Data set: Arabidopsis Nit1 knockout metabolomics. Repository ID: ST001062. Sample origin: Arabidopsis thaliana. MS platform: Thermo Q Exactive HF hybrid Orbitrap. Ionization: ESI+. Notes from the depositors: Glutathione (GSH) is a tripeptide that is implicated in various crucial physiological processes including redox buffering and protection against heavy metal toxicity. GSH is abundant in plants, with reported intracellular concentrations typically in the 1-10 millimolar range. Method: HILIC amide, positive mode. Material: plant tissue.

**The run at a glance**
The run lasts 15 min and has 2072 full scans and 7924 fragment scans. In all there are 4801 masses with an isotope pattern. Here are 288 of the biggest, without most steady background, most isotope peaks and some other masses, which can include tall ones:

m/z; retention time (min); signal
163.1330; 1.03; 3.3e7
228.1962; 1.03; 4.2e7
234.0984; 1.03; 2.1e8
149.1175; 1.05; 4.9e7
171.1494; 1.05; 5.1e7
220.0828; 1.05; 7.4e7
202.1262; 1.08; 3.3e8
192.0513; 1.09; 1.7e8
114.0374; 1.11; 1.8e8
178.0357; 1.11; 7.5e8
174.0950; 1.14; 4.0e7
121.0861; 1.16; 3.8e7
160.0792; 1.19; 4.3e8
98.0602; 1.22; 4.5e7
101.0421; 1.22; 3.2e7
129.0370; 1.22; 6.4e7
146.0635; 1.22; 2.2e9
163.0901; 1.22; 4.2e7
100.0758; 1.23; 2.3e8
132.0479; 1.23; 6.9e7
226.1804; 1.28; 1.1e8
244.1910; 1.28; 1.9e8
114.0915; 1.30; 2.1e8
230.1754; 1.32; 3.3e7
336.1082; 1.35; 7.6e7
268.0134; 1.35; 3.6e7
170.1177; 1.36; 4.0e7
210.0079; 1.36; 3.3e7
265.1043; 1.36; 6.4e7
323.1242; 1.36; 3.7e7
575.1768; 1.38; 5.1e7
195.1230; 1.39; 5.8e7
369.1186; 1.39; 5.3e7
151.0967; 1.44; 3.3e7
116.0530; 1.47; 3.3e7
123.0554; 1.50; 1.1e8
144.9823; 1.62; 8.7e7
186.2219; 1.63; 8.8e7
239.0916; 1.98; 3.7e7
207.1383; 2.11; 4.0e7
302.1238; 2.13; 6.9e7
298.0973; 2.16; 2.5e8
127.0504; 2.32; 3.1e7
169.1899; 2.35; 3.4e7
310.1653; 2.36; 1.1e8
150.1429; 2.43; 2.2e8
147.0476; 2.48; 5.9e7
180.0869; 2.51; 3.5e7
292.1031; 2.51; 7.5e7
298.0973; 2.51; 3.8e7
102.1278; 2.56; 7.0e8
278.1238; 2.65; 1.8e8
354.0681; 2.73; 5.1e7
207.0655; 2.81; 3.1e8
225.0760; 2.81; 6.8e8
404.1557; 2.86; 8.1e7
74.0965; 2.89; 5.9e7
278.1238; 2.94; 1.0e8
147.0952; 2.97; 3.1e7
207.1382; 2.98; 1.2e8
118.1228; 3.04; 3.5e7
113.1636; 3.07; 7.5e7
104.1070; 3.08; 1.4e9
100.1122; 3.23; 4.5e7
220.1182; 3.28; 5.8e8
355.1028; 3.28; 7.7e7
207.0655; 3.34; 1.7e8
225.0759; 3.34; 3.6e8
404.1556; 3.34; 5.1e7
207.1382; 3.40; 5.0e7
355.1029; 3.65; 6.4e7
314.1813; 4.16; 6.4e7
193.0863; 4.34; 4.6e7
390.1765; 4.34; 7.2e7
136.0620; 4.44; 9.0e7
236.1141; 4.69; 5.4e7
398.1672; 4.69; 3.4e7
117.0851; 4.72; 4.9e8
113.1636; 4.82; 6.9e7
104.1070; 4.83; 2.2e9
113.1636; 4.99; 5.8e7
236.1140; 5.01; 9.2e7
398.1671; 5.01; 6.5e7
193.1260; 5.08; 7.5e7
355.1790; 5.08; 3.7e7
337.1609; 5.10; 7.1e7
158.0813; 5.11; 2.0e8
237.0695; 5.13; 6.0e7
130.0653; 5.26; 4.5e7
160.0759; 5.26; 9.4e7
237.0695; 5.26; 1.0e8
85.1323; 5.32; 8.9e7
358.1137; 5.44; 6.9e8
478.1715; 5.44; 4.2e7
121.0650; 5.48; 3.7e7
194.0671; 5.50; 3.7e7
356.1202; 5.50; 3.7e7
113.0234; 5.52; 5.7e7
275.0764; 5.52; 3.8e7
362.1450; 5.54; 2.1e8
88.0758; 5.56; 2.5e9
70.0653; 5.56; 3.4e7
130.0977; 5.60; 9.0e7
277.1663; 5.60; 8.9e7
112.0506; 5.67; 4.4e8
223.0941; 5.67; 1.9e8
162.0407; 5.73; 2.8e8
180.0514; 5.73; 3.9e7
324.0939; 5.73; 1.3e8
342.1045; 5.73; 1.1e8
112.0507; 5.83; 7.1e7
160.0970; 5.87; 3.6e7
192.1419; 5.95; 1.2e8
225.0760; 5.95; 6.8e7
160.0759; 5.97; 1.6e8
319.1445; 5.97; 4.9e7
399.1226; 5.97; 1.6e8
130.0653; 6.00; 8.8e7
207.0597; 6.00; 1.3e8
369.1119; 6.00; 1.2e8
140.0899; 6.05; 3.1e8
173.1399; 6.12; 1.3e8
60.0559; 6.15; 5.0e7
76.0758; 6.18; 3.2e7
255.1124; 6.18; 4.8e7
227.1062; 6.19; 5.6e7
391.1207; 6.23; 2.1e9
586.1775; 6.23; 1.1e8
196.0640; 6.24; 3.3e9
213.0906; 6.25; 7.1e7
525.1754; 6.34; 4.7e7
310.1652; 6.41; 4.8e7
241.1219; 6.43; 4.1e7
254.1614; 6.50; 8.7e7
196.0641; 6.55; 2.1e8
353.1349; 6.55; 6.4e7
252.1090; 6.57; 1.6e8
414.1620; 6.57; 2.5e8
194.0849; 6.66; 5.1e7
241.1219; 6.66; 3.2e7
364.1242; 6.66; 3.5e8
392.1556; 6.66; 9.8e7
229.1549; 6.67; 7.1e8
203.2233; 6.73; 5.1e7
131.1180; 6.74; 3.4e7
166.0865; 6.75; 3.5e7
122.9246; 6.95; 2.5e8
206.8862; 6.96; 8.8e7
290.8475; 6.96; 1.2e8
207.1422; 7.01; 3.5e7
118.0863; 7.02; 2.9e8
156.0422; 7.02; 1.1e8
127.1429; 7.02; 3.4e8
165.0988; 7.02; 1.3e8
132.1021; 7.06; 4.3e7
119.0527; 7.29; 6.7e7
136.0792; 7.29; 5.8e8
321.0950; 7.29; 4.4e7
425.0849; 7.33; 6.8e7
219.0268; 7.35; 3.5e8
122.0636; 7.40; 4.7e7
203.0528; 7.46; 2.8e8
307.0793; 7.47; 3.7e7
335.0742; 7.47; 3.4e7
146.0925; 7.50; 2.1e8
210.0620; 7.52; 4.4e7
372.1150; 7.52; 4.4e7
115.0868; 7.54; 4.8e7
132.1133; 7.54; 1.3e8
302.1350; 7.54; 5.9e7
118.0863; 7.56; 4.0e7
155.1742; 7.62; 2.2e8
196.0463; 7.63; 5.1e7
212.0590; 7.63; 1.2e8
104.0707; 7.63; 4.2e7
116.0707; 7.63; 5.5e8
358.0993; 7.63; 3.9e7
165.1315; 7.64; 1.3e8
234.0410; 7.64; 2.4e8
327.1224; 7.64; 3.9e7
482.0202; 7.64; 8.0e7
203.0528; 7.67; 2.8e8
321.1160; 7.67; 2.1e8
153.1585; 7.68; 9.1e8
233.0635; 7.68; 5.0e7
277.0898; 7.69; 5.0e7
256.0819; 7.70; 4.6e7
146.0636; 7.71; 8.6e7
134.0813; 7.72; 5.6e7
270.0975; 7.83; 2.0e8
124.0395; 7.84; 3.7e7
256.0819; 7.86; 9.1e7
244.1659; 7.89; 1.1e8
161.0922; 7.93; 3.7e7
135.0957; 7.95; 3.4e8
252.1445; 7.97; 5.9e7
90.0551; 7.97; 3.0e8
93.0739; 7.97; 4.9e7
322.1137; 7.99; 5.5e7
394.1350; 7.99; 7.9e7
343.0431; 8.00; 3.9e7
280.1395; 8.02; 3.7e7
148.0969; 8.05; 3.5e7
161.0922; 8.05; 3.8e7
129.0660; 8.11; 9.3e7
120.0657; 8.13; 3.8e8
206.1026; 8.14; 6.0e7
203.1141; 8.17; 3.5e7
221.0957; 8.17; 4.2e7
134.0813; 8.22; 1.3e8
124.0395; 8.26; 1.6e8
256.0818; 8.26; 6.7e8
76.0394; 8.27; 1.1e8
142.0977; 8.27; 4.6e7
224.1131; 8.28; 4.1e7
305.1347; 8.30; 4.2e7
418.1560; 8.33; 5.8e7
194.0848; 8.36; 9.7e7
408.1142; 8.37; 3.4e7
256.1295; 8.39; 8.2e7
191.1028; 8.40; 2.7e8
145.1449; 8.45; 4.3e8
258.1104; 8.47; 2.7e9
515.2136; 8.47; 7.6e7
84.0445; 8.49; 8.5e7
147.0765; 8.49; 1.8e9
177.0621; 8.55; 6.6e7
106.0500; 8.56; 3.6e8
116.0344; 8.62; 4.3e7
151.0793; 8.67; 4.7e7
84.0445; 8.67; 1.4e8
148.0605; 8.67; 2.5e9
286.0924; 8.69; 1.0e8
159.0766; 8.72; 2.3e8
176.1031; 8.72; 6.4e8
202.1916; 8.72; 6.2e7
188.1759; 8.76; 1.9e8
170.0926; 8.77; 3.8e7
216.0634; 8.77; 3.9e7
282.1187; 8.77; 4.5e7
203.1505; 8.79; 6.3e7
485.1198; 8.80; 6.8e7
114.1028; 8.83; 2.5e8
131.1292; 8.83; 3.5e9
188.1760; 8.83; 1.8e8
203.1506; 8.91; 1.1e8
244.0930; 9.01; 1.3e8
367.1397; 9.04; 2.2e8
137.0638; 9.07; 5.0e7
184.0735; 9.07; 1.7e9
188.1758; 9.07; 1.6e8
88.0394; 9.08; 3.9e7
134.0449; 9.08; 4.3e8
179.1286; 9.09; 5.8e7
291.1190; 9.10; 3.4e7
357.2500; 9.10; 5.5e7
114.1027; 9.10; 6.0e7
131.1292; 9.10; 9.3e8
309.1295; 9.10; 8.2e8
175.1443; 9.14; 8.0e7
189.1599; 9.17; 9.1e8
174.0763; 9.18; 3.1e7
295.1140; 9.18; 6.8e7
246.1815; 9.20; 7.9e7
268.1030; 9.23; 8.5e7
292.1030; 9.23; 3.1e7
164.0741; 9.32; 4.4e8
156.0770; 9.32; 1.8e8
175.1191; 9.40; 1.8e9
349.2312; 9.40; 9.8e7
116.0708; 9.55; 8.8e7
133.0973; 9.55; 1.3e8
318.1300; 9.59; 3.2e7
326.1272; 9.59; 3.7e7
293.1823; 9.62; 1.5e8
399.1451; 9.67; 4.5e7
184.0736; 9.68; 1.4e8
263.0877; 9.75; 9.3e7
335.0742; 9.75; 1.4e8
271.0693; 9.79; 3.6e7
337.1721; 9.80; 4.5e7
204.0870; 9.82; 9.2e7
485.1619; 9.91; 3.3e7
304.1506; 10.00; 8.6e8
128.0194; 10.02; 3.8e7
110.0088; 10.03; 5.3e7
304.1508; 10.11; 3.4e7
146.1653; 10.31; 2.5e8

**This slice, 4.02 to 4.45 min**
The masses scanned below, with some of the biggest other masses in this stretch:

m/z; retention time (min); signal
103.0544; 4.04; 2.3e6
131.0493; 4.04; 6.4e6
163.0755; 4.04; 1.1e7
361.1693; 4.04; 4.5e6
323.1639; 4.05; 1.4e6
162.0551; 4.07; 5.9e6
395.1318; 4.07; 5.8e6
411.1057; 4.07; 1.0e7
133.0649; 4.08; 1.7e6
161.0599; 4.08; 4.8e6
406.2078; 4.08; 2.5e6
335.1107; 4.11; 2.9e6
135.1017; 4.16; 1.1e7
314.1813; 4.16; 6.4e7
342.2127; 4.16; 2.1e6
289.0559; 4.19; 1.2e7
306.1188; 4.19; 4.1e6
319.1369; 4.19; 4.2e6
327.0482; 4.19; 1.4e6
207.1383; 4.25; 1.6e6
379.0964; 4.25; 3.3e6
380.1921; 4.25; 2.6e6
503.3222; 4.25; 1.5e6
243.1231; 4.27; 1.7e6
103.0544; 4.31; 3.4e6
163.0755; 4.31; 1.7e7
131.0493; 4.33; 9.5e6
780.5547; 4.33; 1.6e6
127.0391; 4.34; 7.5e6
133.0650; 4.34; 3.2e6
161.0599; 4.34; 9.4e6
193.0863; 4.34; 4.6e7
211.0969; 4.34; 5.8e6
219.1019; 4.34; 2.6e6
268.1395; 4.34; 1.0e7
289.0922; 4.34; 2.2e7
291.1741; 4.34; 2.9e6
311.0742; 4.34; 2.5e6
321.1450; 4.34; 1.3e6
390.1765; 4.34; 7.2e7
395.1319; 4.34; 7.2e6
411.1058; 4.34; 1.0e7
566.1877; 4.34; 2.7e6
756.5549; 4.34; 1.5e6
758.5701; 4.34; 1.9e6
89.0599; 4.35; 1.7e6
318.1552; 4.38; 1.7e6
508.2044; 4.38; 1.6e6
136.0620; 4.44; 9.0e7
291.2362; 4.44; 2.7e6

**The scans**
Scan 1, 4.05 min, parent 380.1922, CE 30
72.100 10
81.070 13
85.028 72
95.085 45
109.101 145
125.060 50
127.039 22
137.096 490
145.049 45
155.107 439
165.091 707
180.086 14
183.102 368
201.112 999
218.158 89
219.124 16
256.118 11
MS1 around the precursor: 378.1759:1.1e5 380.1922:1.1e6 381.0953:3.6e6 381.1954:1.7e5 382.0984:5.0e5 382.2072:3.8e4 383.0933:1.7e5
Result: Likely formula C16H26O9 ([M+NH4]+, ion C16H30NO9+). Confidence 0.99.
Annotated peaks: 201.112: C10H17O4+; 183.102: C10H15O3+; 165.091: C10H13O2+; 155.107: C9H15O2+; 145.049: C6H9O4+; 137.096: C9H13O+; 125.060: C7H9O2+; 109.101: C8H13+; 95.085: C7H11+; 85.028: C4H5O2+

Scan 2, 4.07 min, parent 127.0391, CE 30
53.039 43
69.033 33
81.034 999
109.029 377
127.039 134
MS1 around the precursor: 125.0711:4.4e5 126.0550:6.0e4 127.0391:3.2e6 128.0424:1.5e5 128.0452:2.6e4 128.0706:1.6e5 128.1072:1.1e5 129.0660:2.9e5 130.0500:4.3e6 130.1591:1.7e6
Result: The ion is C6H7O3+. Confidence 1.00.
Annotated peaks: 127.039: C6H7O3+ precursor; 109.029: C6H5O2+; 81.034: C5H5O+; 53.039: C4H5+

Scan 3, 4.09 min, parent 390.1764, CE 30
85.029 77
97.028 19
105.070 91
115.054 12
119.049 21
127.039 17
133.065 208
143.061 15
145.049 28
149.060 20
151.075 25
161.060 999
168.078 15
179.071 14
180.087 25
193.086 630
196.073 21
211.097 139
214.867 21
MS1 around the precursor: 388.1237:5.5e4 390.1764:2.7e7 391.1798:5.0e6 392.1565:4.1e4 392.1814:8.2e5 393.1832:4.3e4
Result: Syringin, C17H24O9, [M+NH4]+, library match (level 2). SMILES COc1cc(C=CCO)cc(OC)c1OC1OC(CO)C(O)C(O)C1O No standard was run, so an isomer is possible.
Annotated peaks: 211.097: C11H15O4+; 193.086: C11H13O3+; 179.071: C10H11O3+; 161.060: C10H9O2+; 151.075: C9H11O2+; 149.060: C9H9O2+; 145.049: C6H9O4+; 133.065: C9H9O+; 127.039: C6H7O3+; 119.049: C8H7O+; 115.054: C9H7+; 105.070: C8H9+; 97.028: C5H5O2+; 85.029: C4H5O2+

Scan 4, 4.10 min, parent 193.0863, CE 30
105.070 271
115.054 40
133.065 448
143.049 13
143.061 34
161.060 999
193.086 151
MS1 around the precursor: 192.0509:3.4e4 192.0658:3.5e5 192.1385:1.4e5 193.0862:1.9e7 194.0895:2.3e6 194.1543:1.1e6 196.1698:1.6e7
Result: Elutes with scan 3, whose fragments include this mass, so it may be a piece broken off in the ion source. Going by this scan only: The ion is C11H13O3+. Confidence 1.00.
Annotated peaks: 193.086: C11H13O3+ precursor; 161.060: C10H9O2+; 133.065: C9H9O+; 105.070: C8H9+

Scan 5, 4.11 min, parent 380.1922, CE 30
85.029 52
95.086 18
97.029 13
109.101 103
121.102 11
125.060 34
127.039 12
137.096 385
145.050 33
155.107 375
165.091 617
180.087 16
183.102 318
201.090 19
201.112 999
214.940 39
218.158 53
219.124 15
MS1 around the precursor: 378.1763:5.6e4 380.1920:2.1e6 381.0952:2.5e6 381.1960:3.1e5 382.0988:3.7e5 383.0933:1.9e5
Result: Likely formula C16H26O9 ([M+NH4]+, ion C16H30NO9+). Confidence 0.99.
Annotated peaks: 201.112: C10H17O4+; 183.102: C10H15O3+; 165.091: C10H13O2+; 155.107: C9H15O2+; 137.096: C9H13O+; 109.101: C8H13+; 85.029: C4H5O2+

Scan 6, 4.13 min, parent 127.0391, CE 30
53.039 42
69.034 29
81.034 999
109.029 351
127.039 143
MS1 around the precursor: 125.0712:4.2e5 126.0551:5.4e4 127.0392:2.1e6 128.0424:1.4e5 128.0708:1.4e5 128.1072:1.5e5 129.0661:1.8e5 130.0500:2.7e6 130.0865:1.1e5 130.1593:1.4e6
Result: The ion is C6H7O3+. Confidence 1.00.
Annotated peaks: 127.039: C6H7O3+ precursor; 109.029: C6H5O2+; 81.034: C5H5O+; 53.039: C4H5+

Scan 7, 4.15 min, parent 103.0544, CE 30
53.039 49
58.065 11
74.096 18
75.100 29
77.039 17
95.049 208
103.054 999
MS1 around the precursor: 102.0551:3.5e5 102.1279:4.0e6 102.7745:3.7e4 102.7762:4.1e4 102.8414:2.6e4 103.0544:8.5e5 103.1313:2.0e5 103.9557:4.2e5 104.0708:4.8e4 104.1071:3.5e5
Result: The ion is C8H7+.

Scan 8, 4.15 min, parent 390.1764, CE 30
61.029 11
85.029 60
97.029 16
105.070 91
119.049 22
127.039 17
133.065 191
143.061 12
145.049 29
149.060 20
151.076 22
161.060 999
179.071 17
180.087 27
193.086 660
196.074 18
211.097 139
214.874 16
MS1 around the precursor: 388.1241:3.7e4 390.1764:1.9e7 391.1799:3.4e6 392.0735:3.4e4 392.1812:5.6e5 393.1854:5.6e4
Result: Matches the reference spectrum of Syringin. Formula C17H24O9, ion [M+NH4]+, structure COc1cc(C=CCO)cc(OC)c1OC1OC(CO)C(O)C(O)C1O. Regioisomers cannot be ruled out by MS2.
Annotated peaks: 211.097: C11H15O4+; 193.086: C11H13O3+; 179.071: C10H11O3+; 161.060: C10H9O2+; 151.076: C9H11O2+; 149.060: C9H9O2+; 145.049: C6H9O4+; 133.065: C9H9O+; 127.039: C6H7O3+; 119.049: C8H7O+; 105.070: C8H9+; 97.029: C5H5O2+; 85.029: C4H5O2+; 61.029: C2H5O2+

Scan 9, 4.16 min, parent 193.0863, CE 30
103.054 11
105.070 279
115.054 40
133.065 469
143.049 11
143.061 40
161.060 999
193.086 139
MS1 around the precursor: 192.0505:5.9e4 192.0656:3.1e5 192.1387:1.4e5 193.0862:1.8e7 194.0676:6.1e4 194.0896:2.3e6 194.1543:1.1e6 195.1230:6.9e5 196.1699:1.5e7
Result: Comes out with scan 3, whose fragments include this mass, so it may be a piece broken off in the ion source. Without that clue: The ion is C11H13O3+. Confidence 1.00.
Annotated peaks: 193.086: C11H13O3+ precursor; 161.060: C10H9O2+; 133.065: C9H9O+; 115.054: C9H7+; 105.070: C8H9+

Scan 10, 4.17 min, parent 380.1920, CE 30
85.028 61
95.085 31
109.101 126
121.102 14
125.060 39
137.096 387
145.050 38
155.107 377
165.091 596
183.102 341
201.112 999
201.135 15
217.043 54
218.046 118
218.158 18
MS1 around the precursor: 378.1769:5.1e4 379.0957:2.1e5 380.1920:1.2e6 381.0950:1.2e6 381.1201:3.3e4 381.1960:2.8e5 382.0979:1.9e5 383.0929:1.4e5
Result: The ion is C16H30NO9+. Confidence 1.00.
Annotated peaks: 201.112: C10H17O4+; 183.102: C10H15O3+; 165.091: C10H13O2+; 155.107: C9H15O2+; 137.096: C9H13O+; 109.101: C8H13+; 85.028: C4H5O2+

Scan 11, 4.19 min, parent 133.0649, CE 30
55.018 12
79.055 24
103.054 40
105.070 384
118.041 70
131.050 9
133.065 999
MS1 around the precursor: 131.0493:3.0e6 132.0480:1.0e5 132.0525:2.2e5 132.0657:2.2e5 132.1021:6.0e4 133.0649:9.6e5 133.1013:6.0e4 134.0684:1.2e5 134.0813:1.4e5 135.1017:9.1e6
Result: Elutes with scan 3, whose fragments include this mass, so it may be a piece formed before the scan. Going by this scan only: The ion is C9H9O+. Confidence 1.00.
Annotated peaks: 133.065: C9H9O+ precursor; 118.041: C8H6O+•; 105.070: C8H9+; 103.054: C8H7+; 79.055: C6H7+

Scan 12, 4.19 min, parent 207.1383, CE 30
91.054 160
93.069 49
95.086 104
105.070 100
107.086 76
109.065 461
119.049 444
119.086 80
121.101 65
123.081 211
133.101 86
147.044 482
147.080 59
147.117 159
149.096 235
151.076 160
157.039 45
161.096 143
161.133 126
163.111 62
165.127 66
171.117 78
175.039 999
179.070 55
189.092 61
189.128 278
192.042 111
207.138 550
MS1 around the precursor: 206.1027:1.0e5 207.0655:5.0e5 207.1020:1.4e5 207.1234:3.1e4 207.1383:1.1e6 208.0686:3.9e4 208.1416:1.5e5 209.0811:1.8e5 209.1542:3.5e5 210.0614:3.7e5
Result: Likely formula C13H18O2 ([M+H]+, ion C13H19O2+). Confidence 0.75.
Candidates for C13H18O2 [M+H]+, with the chance of each: CC1=CCC2(O1)C(C)=CC(=O)CC2(C)C, p=0.08; 3,5,5-trimethyl-4-[(E)-3-oxobut-1-enyl]cyclohex-2-en-1-one, CC(=O)C=CC1C(C)=CC(=O)CC1(C)C, p=0.08; CC1=CC2=CCC(C)(C)C2(O)CC(=O)C1, p=0.04; something else, p=0.80
Annotated peaks: 207.138: C13H19O2+ precursor; 189.128: C13H17O+; 171.117: C13H15+; 165.127: C11H17O+; 163.111: C11H15O+; 161.133: C12H17+; 161.096: C11H13O+; 151.076: C9H11O2+; 149.096: C10H13O+; 147.117: C11H15+; 147.080: C10H11O+; 133.101: C10H13+; 123.081: C8H11O+; 121.101: C9H13+; 119.086: C9H11+; 119.049: C8H7O+; 109.065: C7H9O+; 107.086: C8H11+; 105.070: C8H9+; 95.086: C7H11+; 93.069: C7H9+; 91.054: C7H7+

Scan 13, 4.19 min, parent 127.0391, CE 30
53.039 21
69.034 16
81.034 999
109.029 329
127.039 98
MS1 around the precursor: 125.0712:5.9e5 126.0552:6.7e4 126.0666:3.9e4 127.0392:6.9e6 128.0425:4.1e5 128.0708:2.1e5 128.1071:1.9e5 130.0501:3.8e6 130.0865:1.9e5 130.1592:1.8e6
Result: The ion is C6H7O3+. Confidence 1.00.
Annotated peaks: 127.039: C6H7O3+ precursor; 109.029: C6H5O2+; 81.034: C5H5O+

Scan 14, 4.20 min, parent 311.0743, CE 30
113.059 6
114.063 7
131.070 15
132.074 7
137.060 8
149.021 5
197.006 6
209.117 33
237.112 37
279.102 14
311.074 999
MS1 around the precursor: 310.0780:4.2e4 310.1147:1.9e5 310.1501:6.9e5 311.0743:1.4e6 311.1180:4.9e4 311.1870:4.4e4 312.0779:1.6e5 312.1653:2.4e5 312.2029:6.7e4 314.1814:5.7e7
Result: Likely formula C12H16O8 ([M+Na]+, ion C12H16NaO8+).

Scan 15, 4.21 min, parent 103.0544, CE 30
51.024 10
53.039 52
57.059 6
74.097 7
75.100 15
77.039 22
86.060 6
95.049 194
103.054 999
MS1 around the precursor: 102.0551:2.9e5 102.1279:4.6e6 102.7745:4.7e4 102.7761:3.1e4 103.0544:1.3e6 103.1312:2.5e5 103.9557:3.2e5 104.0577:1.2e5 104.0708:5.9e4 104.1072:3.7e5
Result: The ion is C8H7+.

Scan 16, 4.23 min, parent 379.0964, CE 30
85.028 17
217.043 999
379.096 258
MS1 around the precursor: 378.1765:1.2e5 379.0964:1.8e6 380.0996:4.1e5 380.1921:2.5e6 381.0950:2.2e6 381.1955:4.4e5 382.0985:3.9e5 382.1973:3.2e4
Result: Ion formula probably C17H19N2O6S+. Confidence 0.67.
Candidates for C17H18N2O6S [M+H]+, with the chance of each: Hydroxycamalexin-O-hexoside, OCC1OC(Oc2ccc3[nH]cc(-c4nccs4)c3c2)C(O)C(O)C1O, p=0.20; Cc1cc(-c2ccco2)c(C#N)c(=S)n1C1OC(CO)C(O)C(O)C1O, p=0.05; something else, p=0.75
Annotated peaks: 379.096: C17H19N2O6S+ precursor; 217.043: C11H9N2OS+

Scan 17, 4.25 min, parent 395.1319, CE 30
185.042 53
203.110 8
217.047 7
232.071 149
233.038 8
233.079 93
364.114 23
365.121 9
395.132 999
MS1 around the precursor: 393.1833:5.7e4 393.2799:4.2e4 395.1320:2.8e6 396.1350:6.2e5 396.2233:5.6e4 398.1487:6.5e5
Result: Comes out with scan 3, and the two masses fit one molecule, C17H24O9, as [M+NH4]+ there and [M+Na]+ here. Syringin, C17H24O9, [M+Na]+, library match (level 2). SMILES C(O)C1OC(Oc2c(OC)cc(C=CCO)cc2OC)C(O)C(O)C1O No standard was run, so an isomer is possible.
Annotated peaks: 395.132: C17H24NaO9+ precursor; 365.121: C16H22NaO8+; 364.114: C16H21NaO8+•; 233.079: C11H14NaO4+; 232.071: C11H13NaO4+•; 217.047: C10H10NaO4+; 185.042: C6H10NaO5+

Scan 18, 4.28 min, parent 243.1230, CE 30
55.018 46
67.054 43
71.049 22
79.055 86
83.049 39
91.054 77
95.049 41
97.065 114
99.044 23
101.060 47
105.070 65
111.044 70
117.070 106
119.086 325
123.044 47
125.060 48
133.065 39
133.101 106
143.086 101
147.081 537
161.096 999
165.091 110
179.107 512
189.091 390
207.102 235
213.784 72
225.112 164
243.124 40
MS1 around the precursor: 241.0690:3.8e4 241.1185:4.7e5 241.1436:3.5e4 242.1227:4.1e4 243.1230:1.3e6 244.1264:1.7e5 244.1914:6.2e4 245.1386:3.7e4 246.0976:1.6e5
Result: Likely formula C12H18O5 ([M+H]+, ion C12H19O5+). Confidence 0.87.
Annotated peaks: 243.124: C12H19O5+ precursor; 225.112: C12H17O4+; 207.102: C12H15O3+; 189.091: C12H13O2+; 179.107: C11H15O2+; 165.091: C10H13O2+; 161.096: C11H13O+; 147.081: C10H11O+; 143.086: C11H11+; 133.101: C10H13+; 125.060: C7H9O2+; 123.044: C7H7O2+; 119.086: C9H11+; 117.070: C9H9+; 111.044: C6H7O2+; 105.070: C8H9+; 101.060: C5H9O2+; 97.065: C6H9O+; 95.049: C6H7O+; 91.054: C7H7+; 79.055: C6H7+; 67.054: C5H7+; 55.018: C3H3O+

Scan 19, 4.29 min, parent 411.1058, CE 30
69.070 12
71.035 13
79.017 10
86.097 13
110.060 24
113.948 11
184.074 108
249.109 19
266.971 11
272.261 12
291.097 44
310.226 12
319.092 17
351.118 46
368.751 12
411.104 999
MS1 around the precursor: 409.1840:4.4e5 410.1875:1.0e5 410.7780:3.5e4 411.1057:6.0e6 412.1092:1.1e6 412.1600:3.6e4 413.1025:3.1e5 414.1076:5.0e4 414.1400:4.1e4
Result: Appears at about the same time as scan 3, and together they fit one molecule, C17H24O9, as [M+NH4]+ there and [M+K]+ here. From this scan alone: Low-mass fragments fit 110.060 C6H8NO+, 86.097 C5H12N+, 69.070 C5H9+.

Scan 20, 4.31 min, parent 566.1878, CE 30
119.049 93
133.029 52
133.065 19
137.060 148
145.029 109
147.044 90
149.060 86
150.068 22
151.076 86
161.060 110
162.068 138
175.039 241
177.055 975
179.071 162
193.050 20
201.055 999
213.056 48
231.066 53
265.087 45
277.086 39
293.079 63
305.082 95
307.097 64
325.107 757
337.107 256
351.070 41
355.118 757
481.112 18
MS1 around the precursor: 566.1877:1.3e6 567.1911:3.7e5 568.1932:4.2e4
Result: The ion is C26H32NO13+. Confidence 0.99.
Annotated peaks: 355.118: C20H19O6+; 337.107: C20H17O5+; 325.107: C19H17O5+; 307.097: C19H15O4+; 265.087: C17H13O3+; 231.066: C13H11O4+; 213.056: C13H9O3+; 201.055: C12H9O3+; 179.071: C10H11O3+; 177.055: C10H9O3+; 175.039: C10H7O3+; 162.068: C10H10O2+•; 161.060: C10H9O2+; 151.076: C9H11O2+; 149.060: C9H9O2+; 147.044: C9H7O2+; 145.029: C9H5O2+; 137.060: C8H9O2+; 133.029: C8H5O2+; 119.049: C8H7O+

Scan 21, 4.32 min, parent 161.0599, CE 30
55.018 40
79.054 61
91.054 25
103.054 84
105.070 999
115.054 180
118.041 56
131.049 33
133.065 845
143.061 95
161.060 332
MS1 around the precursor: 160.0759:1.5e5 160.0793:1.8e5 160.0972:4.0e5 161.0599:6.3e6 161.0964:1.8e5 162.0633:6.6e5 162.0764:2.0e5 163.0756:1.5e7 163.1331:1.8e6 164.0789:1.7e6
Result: This mass peaks at the same time as that of scan 3, which has this ion among its fragments, so it may be a piece broken off in the ion source. From this scan alone: The ion is C10H9O2+. Confidence 1.00.
Annotated peaks: 161.060: C10H9O2+ precursor; 133.065: C9H9O+; 115.054: C9H7+; 105.070: C8H9+; 103.054: C8H7+; 79.054: C6H7+

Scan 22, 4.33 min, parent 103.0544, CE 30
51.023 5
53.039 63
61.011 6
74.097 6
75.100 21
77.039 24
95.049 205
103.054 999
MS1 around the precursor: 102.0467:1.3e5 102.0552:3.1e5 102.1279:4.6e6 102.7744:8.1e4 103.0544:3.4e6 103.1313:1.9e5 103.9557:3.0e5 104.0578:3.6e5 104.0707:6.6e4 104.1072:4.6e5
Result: The ion is C8H7+.

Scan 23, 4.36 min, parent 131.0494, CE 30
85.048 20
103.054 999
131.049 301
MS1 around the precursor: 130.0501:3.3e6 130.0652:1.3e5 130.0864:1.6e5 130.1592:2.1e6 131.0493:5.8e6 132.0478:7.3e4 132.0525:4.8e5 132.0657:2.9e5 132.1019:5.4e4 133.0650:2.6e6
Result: [M+H-H2O]+ of C9H8O2, probably Cinnamic acid, O=C(O)C=Cc1ccccc1. Confidence 0.73.
Candidates for C9H8O2 [M+H-H2O]+, with the chance of each: Cinnamic acid, O=C(O)C=Cc1ccccc1, p=0.73; something else, p=0.27
Annotated peaks: 131.049: C9H7O+ precursor; 103.054: C8H7+

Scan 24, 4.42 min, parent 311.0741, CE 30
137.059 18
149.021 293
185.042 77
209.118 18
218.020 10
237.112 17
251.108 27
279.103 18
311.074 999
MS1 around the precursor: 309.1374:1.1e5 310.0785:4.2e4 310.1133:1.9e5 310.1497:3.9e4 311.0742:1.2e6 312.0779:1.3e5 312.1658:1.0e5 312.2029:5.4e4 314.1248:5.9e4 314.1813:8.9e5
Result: Likely formula C12H16O8 ([M+Na]+, ion C12H16NaO8+). Confidence 0.99.
Candidates for C12H16O8 [M+Na]+, with the chance of each: Cc1occc(=O)c1OC1OC(CO)C(O)C(O)C1O, p=0.19; Glucosylisomaltol, CC(=O)c1occc1OC1OC(CO)C(O)C(O)C1O, p=0.05; something else, p=0.76
Annotated peaks: 311.074: C12H16NaO8+ precursor; 185.042: C6H10NaO5+; 149.021: C6H6NaO3+; 137.059: C8H9O2+

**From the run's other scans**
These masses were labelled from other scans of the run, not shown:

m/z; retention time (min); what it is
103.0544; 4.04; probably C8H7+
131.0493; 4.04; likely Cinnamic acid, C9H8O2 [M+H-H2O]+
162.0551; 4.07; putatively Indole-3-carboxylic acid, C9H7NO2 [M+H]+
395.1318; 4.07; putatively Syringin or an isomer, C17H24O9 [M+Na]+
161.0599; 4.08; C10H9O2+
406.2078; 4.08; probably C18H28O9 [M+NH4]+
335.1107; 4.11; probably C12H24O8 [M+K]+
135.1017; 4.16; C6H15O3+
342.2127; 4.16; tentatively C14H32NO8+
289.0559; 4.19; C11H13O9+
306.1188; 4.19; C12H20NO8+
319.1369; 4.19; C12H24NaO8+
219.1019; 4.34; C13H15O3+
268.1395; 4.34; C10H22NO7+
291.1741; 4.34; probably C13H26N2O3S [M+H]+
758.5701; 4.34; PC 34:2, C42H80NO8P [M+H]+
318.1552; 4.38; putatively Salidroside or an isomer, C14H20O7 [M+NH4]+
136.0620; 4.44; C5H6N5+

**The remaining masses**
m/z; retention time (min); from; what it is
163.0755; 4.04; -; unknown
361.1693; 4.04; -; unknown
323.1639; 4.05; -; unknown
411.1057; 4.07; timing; probably [M+K]+ of the molecule that gives 395.1318 (putatively Syringin or an isomer)
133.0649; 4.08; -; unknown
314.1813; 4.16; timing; probably [M+NH4]+ of the molecule that gives 335.1107 (C12H24O8)
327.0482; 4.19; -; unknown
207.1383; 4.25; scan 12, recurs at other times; probably C13H18O2 [M+H]+ (perhaps background, or a peak's tail)
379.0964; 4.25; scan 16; tentatively C17H19N2O6S+
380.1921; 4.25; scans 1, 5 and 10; probably C16H26O9 [M+NH4]+
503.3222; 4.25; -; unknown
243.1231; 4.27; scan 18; probably C12H18O5 [M+H]+
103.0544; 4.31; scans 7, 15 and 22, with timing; C8H7+, probably an in-source fragment of the molecule that gives 131.0493 (likely Cinnamic acid)
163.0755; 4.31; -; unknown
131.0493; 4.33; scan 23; likely Cinnamic acid, C9H8O2 [M+H-H2O]+
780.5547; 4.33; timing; probably [M+Na]+ of the molecule that gives 758.5701 (PC 34:2)
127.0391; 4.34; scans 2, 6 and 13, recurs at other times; C6H7O3+ (perhaps background, or a peak's tail)
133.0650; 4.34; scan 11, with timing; C9H9O+, probably an in-source fragment of the molecule that gives 390.1765 (putatively Syringin or an isomer)
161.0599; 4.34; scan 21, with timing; C10H9O2+, probably an in-source fragment of the molecule that gives 390.1765 (putatively Syringin or an isomer)
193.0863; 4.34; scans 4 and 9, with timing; C11H13O3+, probably an in-source fragment of the molecule that gives 390.1765 (putatively Syringin or an isomer)
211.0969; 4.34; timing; probably an in-source fragment of the molecule that gives 390.1765 (putatively Syringin or an isomer)
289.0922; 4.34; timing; probably [M+H]+ of the molecule that gives 311.0742 (C12H16O8)
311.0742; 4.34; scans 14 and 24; probably C12H16O8 [M+Na]+
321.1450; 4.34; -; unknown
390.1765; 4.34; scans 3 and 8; putatively Syringin or an isomer, C17H24O9 [M+NH4]+
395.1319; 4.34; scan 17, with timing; probably [M+Na]+ of the molecule that gives 390.1765 (putatively Syringin or an isomer)
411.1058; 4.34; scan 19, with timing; probably [M+K]+ of the molecule that gives 390.1765 (putatively Syringin or an isomer)
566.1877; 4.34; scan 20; C26H32NO13+
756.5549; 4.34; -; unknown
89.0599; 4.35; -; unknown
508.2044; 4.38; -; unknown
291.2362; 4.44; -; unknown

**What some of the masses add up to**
- At 4.07 min, 2 masses probably come from one molecule, putatively Syringin or an isomer (C17H24O9): 395.1318 [M+Na]+ and 411.1057 [M+K]+.
- At 4.11 min, 2 masses probably come from one molecule, C12H24O8: 335.1107 [M+K]+ and 314.1813 [M+NH4]+.
- At 4.33 min, 2 masses probably come from one molecule, likely Cinnamic acid (C9H8O2): 131.0493 [M+H-H2O]+ and 103.0544 fragment.
- At 4.34 min, 7 masses probably come from one molecule, putatively Syringin or an isomer (C17H24O9): 390.1765 [M+NH4]+, 395.1319 [M+Na]+, 411.1058 [M+K]+, 133.0650 fragment, 161.0599 fragment, 193.0863 fragment and 211.0969 fragment.
- At 4.34 min, 2 masses probably come from one molecule, PC 34:2 (C42H80NO8P): 758.5701 [M+H]+ and 780.5547 [M+Na]+.
- At 4.34 min, 2 masses probably come from one molecule, C12H16O8: 311.0742 [M+Na]+ and 289.0922 [M+H]+.